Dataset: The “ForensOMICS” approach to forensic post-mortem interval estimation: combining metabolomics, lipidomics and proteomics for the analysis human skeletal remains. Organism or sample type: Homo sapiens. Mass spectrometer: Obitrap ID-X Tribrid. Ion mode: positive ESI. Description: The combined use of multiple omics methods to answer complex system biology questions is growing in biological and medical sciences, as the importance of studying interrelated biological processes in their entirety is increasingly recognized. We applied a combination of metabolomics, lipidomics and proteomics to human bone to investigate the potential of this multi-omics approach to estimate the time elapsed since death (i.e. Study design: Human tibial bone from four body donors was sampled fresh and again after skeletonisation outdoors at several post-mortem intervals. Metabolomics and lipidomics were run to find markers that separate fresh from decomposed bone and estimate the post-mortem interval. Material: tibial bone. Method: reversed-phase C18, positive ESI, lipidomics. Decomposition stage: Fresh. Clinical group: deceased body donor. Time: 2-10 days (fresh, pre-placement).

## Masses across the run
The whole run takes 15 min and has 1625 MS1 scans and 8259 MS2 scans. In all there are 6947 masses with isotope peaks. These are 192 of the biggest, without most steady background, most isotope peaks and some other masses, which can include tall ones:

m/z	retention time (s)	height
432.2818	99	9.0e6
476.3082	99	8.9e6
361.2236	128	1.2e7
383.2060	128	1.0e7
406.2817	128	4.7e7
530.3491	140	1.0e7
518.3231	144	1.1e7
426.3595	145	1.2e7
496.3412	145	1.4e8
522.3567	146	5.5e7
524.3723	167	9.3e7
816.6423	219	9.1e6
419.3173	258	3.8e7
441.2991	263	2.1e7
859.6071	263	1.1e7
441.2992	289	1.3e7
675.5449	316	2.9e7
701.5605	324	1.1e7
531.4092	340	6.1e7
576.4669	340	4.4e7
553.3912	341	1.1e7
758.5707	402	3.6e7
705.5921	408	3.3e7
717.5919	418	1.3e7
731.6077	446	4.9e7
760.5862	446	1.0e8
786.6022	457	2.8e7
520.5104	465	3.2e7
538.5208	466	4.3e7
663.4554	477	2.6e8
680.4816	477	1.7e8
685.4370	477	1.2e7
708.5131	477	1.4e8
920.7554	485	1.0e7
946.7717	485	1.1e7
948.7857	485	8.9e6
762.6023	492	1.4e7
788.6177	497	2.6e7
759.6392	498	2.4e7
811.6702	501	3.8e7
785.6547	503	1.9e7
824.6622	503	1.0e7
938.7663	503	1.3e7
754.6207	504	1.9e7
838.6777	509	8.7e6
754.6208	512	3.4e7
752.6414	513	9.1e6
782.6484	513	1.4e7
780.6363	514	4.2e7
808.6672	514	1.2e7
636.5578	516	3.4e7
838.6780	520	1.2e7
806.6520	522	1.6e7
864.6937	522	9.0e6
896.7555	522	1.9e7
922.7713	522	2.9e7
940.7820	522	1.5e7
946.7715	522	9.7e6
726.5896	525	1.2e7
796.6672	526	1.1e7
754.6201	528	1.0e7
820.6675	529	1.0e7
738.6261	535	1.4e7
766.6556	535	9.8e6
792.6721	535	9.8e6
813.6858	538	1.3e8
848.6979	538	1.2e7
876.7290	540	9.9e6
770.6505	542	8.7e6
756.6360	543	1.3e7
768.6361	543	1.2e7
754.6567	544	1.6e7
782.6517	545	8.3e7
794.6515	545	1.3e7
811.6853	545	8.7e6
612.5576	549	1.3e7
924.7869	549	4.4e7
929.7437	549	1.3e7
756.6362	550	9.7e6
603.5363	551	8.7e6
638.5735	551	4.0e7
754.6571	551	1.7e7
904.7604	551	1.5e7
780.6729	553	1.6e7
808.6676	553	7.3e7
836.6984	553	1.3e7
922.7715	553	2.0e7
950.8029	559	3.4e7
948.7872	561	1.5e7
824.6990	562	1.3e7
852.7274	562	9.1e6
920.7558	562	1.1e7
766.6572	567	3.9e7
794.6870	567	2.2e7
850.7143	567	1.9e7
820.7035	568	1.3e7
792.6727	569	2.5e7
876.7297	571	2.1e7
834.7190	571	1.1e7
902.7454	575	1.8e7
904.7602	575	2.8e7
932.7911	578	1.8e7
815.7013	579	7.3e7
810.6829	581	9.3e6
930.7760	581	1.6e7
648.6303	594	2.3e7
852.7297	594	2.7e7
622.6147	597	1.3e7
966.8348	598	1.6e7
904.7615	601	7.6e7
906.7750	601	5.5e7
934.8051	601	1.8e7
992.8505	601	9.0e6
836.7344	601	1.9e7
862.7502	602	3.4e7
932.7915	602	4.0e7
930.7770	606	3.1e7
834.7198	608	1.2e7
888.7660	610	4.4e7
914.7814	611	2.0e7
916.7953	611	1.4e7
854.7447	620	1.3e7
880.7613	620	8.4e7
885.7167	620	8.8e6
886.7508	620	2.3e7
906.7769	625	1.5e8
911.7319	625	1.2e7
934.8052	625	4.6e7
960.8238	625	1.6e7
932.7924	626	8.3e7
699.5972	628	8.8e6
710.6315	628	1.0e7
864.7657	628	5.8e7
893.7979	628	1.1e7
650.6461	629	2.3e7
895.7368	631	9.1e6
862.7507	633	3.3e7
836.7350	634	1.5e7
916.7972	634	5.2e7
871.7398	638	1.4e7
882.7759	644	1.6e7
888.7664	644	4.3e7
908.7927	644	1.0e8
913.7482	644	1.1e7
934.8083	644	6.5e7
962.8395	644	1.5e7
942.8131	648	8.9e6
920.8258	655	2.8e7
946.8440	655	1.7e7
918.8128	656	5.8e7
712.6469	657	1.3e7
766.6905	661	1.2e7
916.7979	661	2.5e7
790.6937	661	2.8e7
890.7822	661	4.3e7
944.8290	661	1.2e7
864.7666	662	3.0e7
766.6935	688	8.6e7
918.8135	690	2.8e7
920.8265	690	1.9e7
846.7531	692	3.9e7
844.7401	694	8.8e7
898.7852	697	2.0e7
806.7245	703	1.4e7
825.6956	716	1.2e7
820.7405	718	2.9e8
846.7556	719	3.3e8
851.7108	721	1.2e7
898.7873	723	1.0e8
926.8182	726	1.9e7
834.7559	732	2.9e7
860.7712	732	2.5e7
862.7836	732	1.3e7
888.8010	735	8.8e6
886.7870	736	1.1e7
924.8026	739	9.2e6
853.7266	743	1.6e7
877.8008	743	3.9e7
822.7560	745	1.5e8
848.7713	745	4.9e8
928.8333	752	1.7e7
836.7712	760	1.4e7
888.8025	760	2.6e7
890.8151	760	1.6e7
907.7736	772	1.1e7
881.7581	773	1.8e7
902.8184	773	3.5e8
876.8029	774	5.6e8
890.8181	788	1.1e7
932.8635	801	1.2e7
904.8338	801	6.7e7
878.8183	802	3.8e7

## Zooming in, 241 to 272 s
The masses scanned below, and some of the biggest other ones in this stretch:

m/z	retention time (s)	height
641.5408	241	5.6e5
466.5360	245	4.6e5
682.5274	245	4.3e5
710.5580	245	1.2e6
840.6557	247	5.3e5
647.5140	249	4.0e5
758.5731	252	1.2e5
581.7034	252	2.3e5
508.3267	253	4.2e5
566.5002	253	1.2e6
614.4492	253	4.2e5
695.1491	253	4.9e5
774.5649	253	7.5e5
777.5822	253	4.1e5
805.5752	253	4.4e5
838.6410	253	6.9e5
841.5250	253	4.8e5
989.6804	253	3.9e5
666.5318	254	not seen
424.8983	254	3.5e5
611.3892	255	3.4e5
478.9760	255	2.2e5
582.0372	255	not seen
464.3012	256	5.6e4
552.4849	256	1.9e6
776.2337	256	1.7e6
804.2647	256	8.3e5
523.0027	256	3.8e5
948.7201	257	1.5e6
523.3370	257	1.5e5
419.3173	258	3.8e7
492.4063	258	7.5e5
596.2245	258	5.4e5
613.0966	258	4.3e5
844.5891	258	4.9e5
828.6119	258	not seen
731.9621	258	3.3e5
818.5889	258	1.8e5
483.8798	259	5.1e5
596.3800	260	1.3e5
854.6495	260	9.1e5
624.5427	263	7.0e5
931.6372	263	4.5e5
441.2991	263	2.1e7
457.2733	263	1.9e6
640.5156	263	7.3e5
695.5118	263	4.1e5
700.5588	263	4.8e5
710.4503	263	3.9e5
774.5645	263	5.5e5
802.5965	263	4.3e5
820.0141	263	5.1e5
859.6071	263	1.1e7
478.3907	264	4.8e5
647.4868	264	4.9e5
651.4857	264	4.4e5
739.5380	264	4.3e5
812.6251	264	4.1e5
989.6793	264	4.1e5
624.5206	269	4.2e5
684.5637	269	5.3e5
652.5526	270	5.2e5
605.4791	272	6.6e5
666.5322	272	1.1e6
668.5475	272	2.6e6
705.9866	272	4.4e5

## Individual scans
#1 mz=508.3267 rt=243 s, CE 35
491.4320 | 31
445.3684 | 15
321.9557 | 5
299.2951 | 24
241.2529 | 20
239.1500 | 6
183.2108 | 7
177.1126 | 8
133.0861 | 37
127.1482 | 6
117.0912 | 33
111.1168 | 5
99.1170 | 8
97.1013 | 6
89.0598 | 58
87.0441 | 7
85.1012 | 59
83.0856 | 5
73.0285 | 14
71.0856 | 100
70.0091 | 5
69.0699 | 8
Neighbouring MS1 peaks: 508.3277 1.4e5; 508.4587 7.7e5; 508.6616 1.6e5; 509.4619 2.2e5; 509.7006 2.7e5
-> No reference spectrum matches. Candidate ion formulas, none certain: C28H46NO7+ 0.28. Fragments with one fitting formula: 127.1482 C9H19+, 117.0912 C6H13O2+, 111.1168 C8H15+, 99.1170 C7H15+, 97.1013 C7H13+, 89.0598 C4H9O2+, 87.0441 C4H7O2+, 85.1012 C6H13+, 83.0856 C6H11+, 73.0285 C3H5O2+, 71.0856 C5H11+, 69.0699 C5H9+. Possible markers: 89.0598 (polyethylene glycol unit). The spectrum may be mixed.

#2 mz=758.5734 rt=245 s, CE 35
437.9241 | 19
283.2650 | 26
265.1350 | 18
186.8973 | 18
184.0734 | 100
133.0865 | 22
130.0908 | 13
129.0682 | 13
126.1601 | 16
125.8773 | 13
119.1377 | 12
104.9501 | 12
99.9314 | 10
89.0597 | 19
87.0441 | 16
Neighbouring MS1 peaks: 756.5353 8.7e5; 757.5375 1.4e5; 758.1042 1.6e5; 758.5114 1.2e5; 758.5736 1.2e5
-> Probably PC 34:2, C42H80NO8P, as [M+H]+. This scan alone may not settle the call. (p = 0.86) The spectrum may be mixed.
Peak assignments: 184.0734 = C5H15NO4P+ | 87.0441 = C4H7O2+

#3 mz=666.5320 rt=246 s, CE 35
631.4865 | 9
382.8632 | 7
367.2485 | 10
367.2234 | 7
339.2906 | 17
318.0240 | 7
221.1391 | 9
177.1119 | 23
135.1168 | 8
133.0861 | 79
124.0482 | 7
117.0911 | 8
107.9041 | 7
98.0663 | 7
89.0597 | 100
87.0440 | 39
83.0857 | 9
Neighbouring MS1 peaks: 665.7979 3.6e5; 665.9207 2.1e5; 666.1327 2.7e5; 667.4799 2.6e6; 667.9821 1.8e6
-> Best ion formula, uncertain: C39H72NO7+. This scan alone may not settle the call. (p = 0.69).
Peak assignments: 367.2485 = C21H35O5+ | 339.2906 = C21H39O3+ | 135.1168 = C10H15+ | 117.0911 = C6H13O2+ | 87.0440 = C4H7O2+ | 83.0857 = C6H11+
Structure candidates for C39H68O7 [M+NH4]+, most likely first: Uvaricin, CCCCCCCCCCC(OC(C)=O)C1CCC(C2CCC(C(O)CCCCCCCCCCCCC3=CC(C)OC3=O)O2)O1, p=0.20 | not listed, p=0.80

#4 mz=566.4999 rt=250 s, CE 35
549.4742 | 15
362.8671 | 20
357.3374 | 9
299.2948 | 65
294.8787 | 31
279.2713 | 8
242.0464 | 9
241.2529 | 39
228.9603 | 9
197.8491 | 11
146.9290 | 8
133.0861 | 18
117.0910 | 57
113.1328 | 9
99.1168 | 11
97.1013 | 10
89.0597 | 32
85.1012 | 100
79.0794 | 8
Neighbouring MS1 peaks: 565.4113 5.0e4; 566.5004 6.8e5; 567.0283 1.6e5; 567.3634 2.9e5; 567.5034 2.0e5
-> Likely formula C31H64O7 ([M+NH4]+, ion C31H68NO7+). (p = 0.91).
Peak assignments: 549.4742 = C31H65O7+ (NH3 lost) | 299.2948 = C19H39O2+ | 241.2529 = C16H33O+ | 117.0910 = C6H13O2+ | 113.1328 = C8H17+ | 99.1168 = C7H15+ | 97.1013 = C7H13+ | 85.1012 = C6H13+
Structure candidates for C31H64O7 [M+NH4]+, most likely first: CCCCCCCCCCCCCOCC(C)OCC(C)OCC(C)OCC(C)OCC(C)OCC(C)O (in silico), p=0.18 | not listed, p=0.82

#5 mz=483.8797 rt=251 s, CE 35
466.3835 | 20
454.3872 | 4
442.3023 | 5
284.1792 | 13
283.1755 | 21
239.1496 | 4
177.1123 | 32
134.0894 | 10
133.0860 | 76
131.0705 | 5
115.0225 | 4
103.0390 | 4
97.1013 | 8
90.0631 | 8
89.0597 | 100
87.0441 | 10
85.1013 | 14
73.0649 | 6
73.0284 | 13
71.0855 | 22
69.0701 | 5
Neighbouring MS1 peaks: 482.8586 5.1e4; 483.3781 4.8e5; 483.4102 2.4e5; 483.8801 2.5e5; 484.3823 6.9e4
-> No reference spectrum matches. No formula scored well. Fragments with one fitting formula: 131.0705 C6H11O3+, 97.1013 C7H13+, 89.0597 C4H9O2+, 87.0441 C4H7O2+, 85.1013 C6H13+, 73.0649 C4H9O+, 73.0284 C3H5O2+, 71.0855 C5H11+. Possible markers: 89.0597 (polyethylene glycol unit). The spectrum may be mixed.

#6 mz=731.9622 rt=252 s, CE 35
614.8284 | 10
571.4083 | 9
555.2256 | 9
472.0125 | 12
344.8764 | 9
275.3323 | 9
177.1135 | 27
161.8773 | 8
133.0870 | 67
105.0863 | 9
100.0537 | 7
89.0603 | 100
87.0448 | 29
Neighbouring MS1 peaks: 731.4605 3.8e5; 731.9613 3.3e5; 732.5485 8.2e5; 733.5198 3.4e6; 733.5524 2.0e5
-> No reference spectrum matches. No formula scored well. Fragments with one fitting formula: 89.0603 C4H9O2+, 87.0448 C4H7O2+. Possible markers: 89.0603 (polyethylene glycol unit). The spectrum may be mixed.

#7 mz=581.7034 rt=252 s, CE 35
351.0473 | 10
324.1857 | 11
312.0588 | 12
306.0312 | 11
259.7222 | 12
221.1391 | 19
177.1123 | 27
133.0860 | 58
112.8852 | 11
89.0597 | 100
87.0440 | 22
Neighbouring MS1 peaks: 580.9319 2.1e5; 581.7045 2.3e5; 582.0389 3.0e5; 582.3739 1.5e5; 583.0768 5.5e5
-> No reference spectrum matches. No formula scored well. Fragments with one fitting formula: 89.0597 C4H9O2+, 87.0440 C4H7O2+. Possible markers: 89.0597 (polyethylene glycol unit). The spectrum may be mixed.

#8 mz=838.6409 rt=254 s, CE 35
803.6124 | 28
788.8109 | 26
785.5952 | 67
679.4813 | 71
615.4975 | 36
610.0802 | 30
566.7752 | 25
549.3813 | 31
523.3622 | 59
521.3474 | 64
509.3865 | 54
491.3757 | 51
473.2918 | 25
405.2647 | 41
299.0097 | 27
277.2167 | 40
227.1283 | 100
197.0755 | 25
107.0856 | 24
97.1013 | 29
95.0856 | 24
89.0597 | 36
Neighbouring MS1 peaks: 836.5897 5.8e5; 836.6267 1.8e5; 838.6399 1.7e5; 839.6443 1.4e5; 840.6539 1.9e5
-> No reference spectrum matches. No formula scored well. Fragments with one fitting formula: 107.0856 C8H11+, 97.1013 C7H13+, 95.0856 C7H11+, 89.0597 C4H9O2+. Possible markers: 89.0597 (polyethylene glycol unit).

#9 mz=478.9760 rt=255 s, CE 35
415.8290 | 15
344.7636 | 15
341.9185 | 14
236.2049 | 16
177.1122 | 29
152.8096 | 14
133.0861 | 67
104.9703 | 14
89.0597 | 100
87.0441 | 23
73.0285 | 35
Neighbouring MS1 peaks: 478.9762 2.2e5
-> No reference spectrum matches. No formula scored well. Fragments with one fitting formula: 89.0597 C4H9O2+, 87.0441 C4H7O2+, 73.0285 C3H5O2+. Possible markers: 89.0597 (polyethylene glycol unit).

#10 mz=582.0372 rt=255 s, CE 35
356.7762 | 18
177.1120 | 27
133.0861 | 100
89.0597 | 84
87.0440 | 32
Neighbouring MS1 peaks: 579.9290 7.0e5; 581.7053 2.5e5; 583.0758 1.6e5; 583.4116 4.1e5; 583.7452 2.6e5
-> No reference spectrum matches. No formula scored well. Fragments with one fitting formula: 89.0597 C4H9O2+, 87.0440 C4H7O2+. Possible markers: 89.0597 (polyethylene glycol unit).

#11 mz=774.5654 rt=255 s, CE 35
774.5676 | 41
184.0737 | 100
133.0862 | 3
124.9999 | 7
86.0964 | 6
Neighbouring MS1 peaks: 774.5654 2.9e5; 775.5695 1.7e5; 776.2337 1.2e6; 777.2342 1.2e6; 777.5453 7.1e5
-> Probably PC 34:2;O, C42H80NO9P, as [M+H]+. (p = 0.86).
Peak assignments: 774.5676 = precursor | 184.0737 = C5H15NO4P+ | 124.9999 = C2H6O4P+ | 86.0964 = C5H12N+

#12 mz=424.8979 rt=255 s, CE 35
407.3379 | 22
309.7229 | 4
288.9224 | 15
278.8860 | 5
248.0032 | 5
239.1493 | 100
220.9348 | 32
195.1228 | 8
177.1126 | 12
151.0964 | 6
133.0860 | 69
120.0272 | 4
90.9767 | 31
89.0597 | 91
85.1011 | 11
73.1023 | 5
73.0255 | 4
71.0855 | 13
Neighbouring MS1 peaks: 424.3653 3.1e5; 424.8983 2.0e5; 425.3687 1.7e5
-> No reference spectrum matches. No formula scored well. Fragments with one fitting formula: 89.0597 C4H9O2+, 85.1011 C6H13+, 71.0855 C5H11+. Possible markers: 89.0597 (polyethylene glycol unit). The spectrum may be mixed.

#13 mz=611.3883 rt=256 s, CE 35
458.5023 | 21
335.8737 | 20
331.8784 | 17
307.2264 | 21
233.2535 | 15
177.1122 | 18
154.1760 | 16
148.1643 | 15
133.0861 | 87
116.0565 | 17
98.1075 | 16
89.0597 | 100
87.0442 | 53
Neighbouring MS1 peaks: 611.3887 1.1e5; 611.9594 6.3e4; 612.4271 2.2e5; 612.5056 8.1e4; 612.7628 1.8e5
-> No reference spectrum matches. No formula scored well. Fragments with one fitting formula: 89.0597 C4H9O2+, 87.0442 C4H7O2+. Possible markers: 89.0597 (polyethylene glycol unit). The spectrum may be mixed.

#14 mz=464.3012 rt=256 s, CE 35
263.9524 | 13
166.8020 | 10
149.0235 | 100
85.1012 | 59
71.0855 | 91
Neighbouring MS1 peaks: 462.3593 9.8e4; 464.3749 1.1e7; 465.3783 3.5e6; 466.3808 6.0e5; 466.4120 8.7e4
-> Ion formula C26H42NO6+; adduct and structure open. (p = 0.94).
Peak assignments: 149.0235 = C8H5O3+ | 85.1012 = C6H13+ | 71.0855 = C5H11+

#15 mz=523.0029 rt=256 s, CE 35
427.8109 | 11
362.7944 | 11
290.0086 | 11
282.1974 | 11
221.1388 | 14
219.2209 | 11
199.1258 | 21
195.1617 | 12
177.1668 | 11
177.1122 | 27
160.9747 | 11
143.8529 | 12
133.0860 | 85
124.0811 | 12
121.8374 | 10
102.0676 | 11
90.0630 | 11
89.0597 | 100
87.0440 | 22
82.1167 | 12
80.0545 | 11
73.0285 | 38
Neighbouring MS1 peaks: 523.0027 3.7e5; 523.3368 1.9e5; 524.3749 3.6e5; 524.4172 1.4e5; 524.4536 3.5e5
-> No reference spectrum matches. No formula scored well. Fragments with one fitting formula: 89.0597 C4H9O2+, 87.0440 C4H7O2+, 73.0285 C3H5O2+. Possible markers: 89.0597 (polyethylene glycol unit).

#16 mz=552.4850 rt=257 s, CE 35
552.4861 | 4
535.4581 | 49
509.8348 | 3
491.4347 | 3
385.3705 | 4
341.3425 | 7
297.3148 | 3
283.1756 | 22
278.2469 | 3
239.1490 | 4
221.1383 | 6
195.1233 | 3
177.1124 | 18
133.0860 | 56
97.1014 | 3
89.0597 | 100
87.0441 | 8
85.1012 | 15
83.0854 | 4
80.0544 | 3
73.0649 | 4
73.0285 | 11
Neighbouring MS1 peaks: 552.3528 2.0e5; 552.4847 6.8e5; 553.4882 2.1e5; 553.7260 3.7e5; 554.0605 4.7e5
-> [M+NH4]+ of C30H62O7; a weak lead is CCCCCCCCCCCCCCCCCCOCCOCCOCCOCCOCCOCCO or something close to it. (p = 0.69). Likely class: Organooxygen compounds.
Peak assignments: 552.4861 = precursor | 535.4581 = C30H63O7+ (NH3 lost) | 283.1756 = C12H27O7+ | 239.1490 = C10H23O6+ | 87.0441 = C4H7O2+ | 85.1012 = C6H13+ | 73.0285 = C3H5O2+

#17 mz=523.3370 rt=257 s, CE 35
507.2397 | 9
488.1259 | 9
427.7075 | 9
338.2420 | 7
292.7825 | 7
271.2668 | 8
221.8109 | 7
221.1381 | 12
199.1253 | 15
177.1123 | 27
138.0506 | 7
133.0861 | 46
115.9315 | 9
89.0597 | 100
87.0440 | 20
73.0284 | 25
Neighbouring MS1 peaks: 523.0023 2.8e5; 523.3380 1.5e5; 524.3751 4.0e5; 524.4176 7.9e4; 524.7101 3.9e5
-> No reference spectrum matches. No formula scored well. Fragments with one fitting formula: 89.0597 C4H9O2+, 87.0440 C4H7O2+, 73.0284 C3H5O2+. Possible markers: 89.0597 (polyethylene glycol unit). The spectrum may be mixed.

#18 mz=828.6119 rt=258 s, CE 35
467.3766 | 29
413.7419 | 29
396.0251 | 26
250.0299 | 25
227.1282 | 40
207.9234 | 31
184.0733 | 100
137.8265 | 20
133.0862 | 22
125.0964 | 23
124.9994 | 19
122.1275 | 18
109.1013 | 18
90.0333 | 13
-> Probably PC 38:3;O, C46H86NO9P, as [M+H]+. (p = 0.73).
Peak assignments: 227.1282 = C12H19O4+ | 184.0733 = C5H15NO4P+ | 125.0964 = C8H13O+ | 124.9994 = C2H6O4P+ | 109.1013 = C8H13+ | 90.0333 = C6H4N+

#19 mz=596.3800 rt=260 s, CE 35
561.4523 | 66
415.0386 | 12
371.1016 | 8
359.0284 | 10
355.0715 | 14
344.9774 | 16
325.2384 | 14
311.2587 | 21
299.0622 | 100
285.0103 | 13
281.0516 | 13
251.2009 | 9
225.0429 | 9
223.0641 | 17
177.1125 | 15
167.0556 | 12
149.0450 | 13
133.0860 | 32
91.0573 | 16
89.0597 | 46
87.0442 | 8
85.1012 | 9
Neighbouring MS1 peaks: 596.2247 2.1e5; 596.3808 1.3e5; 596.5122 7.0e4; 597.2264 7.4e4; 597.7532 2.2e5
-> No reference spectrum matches. No formula scored well. Fragments with one fitting formula: 89.0597 C4H9O2+, 87.0442 C4H7O2+, 85.1012 C6H13+. Possible markers: 89.0597 (polyethylene glycol unit). The spectrum may be mixed.

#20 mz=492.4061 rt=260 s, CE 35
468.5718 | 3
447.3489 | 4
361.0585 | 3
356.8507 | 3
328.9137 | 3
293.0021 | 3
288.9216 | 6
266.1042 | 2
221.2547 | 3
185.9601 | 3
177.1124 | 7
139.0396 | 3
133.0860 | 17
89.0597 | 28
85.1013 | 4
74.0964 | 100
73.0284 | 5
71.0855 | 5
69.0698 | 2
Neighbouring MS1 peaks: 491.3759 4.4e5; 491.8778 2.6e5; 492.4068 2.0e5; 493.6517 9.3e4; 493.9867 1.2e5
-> Best ion formula, uncertain: C30H54NO4+. This spectrum alone may not be enough to confirm it. (p = 0.59) The spectrum may be mixed.
Peak assignments: 447.3489 = C28H47O4+ (C2H7N lost) | 85.1013 = C6H13+ | 73.0284 = C3H5O2+ | 71.0855 = C5H11+

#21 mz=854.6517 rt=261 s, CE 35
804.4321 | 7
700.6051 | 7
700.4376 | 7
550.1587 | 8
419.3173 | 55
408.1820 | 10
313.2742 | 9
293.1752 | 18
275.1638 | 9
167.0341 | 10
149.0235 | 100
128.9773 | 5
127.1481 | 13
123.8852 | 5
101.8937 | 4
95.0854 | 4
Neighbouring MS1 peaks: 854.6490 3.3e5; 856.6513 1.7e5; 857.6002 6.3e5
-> Likely formula C26H42O4 ([2M+NH4]+, ion C52H88NO8+). Another ion of the same compound would help confirm this. (p = 0.79).
Peak assignments: 700.6051 = C48H78NO2+ (C4H10O6 lost) | 419.3173 = C26H43O4+ | 408.1820 = C24H26NO5+ | 313.2742 = C19H37O3+ | 293.1752 = C17H25O4+ | 275.1638 = C17H23O3+ | 167.0341 = C8H7O4+ | 149.0235 = C8H5O3+ | 127.1481 = C9H19+ | 95.0854 = C7H11+

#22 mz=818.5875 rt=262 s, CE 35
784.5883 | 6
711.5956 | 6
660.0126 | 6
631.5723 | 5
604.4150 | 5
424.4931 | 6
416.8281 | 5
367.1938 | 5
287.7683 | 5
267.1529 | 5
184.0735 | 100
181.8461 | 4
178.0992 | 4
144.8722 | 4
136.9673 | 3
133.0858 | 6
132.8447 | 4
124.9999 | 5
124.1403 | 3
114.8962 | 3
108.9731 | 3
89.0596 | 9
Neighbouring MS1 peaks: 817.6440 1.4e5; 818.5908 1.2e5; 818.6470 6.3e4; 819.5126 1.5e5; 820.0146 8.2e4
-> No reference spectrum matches. No formula scored well. Fragments with one fitting formula: 89.0596 C4H9O2+.

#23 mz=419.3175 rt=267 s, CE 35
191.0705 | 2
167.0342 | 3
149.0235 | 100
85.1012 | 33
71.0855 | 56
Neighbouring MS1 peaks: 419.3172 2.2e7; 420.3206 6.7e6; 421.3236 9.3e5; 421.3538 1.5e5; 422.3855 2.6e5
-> Likely formula C26H42O4 ([M+H]+, ion C26H43O4+). (p = 0.97). Likely class: Benzene and substituted derivatives.
Peak assignments: 149.0235 = C8H5O3+ | 85.1012 = C6H13+ | 71.0855 = C5H11+

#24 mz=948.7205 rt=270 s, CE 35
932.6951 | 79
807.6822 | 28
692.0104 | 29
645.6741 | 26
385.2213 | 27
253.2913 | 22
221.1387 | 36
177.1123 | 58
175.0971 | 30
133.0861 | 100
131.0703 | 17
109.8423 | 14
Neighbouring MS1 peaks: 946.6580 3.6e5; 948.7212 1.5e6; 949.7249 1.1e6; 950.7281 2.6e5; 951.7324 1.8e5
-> Best ion formula, uncertain: C48H102NO16+. This scan alone may not settle the call. (p = 0.90).
Peak assignments: 385.2213 = C20H33O7+ | 221.1387 = C10H21O5+ | 175.0971 = C8H15O4+ | 131.0703 = C6H11O3+

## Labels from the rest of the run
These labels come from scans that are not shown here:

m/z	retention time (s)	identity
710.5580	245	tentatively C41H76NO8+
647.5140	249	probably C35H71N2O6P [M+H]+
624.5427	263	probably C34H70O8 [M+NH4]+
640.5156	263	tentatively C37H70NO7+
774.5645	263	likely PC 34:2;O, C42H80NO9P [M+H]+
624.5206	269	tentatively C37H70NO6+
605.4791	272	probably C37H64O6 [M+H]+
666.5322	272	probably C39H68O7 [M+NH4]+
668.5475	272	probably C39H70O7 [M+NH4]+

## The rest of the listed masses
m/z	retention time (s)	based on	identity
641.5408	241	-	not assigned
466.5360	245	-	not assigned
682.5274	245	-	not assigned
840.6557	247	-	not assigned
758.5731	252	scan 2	likely PC 34:2, C42H80NO8P [M+H]+ (the spectrum may be mixed)
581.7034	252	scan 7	not assigned
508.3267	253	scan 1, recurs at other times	not assigned (perhaps background, or a peak's tail)
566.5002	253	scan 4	probably C31H64O7 [M+NH4]+
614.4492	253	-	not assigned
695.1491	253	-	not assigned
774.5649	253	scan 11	likely PC 34:2;O, C42H80NO9P [M+H]+
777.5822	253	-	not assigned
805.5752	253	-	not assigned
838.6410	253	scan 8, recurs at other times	not assigned (perhaps background, or a peak's tail)
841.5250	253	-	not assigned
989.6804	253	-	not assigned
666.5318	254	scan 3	tentatively C39H72NO7+ (not in the survey scan, so doubtful)
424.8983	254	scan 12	not assigned
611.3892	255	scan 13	not assigned
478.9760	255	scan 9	not assigned
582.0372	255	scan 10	not assigned
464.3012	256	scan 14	C26H42NO6+
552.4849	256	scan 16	tentatively CCCCCCCCCCCCCCCCCCOCCOCCOCCOCCOCCOCCO or an isomer, C30H62O7 [M+NH4]+, usually a lab contaminant
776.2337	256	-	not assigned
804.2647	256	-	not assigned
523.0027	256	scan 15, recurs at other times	not assigned (perhaps background, or a peak's tail)
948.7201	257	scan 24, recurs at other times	tentatively C48H102NO16+ (perhaps background, or a peak's tail)
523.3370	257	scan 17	not assigned
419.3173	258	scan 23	probably C26H42O4 [M+H]+
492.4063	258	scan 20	tentatively C30H54NO4+ (the spectrum may be mixed)
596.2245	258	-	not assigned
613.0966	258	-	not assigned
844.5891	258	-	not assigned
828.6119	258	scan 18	likely PC 38:3;O, C46H86NO9P [M+H]+ (not in the survey scan, so doubtful)
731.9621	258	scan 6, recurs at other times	not assigned (perhaps background, or a peak's tail)
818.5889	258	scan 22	not assigned
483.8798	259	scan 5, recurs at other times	not assigned (perhaps background, or a peak's tail)
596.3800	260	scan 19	not assigned
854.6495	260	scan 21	probably C26H42O4 [2M+NH4]+
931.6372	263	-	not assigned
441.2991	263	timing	probably [M+Na]+ of the molecule that gives 419.3173 (C26H42O4)
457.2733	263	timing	probably [M+K]+ of the molecule that gives 419.3173 (C26H42O4)
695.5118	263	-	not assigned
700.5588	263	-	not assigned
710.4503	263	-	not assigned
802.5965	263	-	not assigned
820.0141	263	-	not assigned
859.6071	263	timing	probably [2M+Na]+ of the molecule that gives 419.3173 (C26H42O4)
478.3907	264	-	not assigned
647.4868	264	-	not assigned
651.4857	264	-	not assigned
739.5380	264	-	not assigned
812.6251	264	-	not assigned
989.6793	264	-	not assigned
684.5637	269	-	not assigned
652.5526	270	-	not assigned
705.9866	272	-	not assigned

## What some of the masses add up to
- At 258 s, 4 masses probably come from one molecule, C26H42O4: 419.3173 [M+H]+, 441.2991 [M+Na]+, 457.2733 [M+K]+ and 859.6071 [2M+Na]+.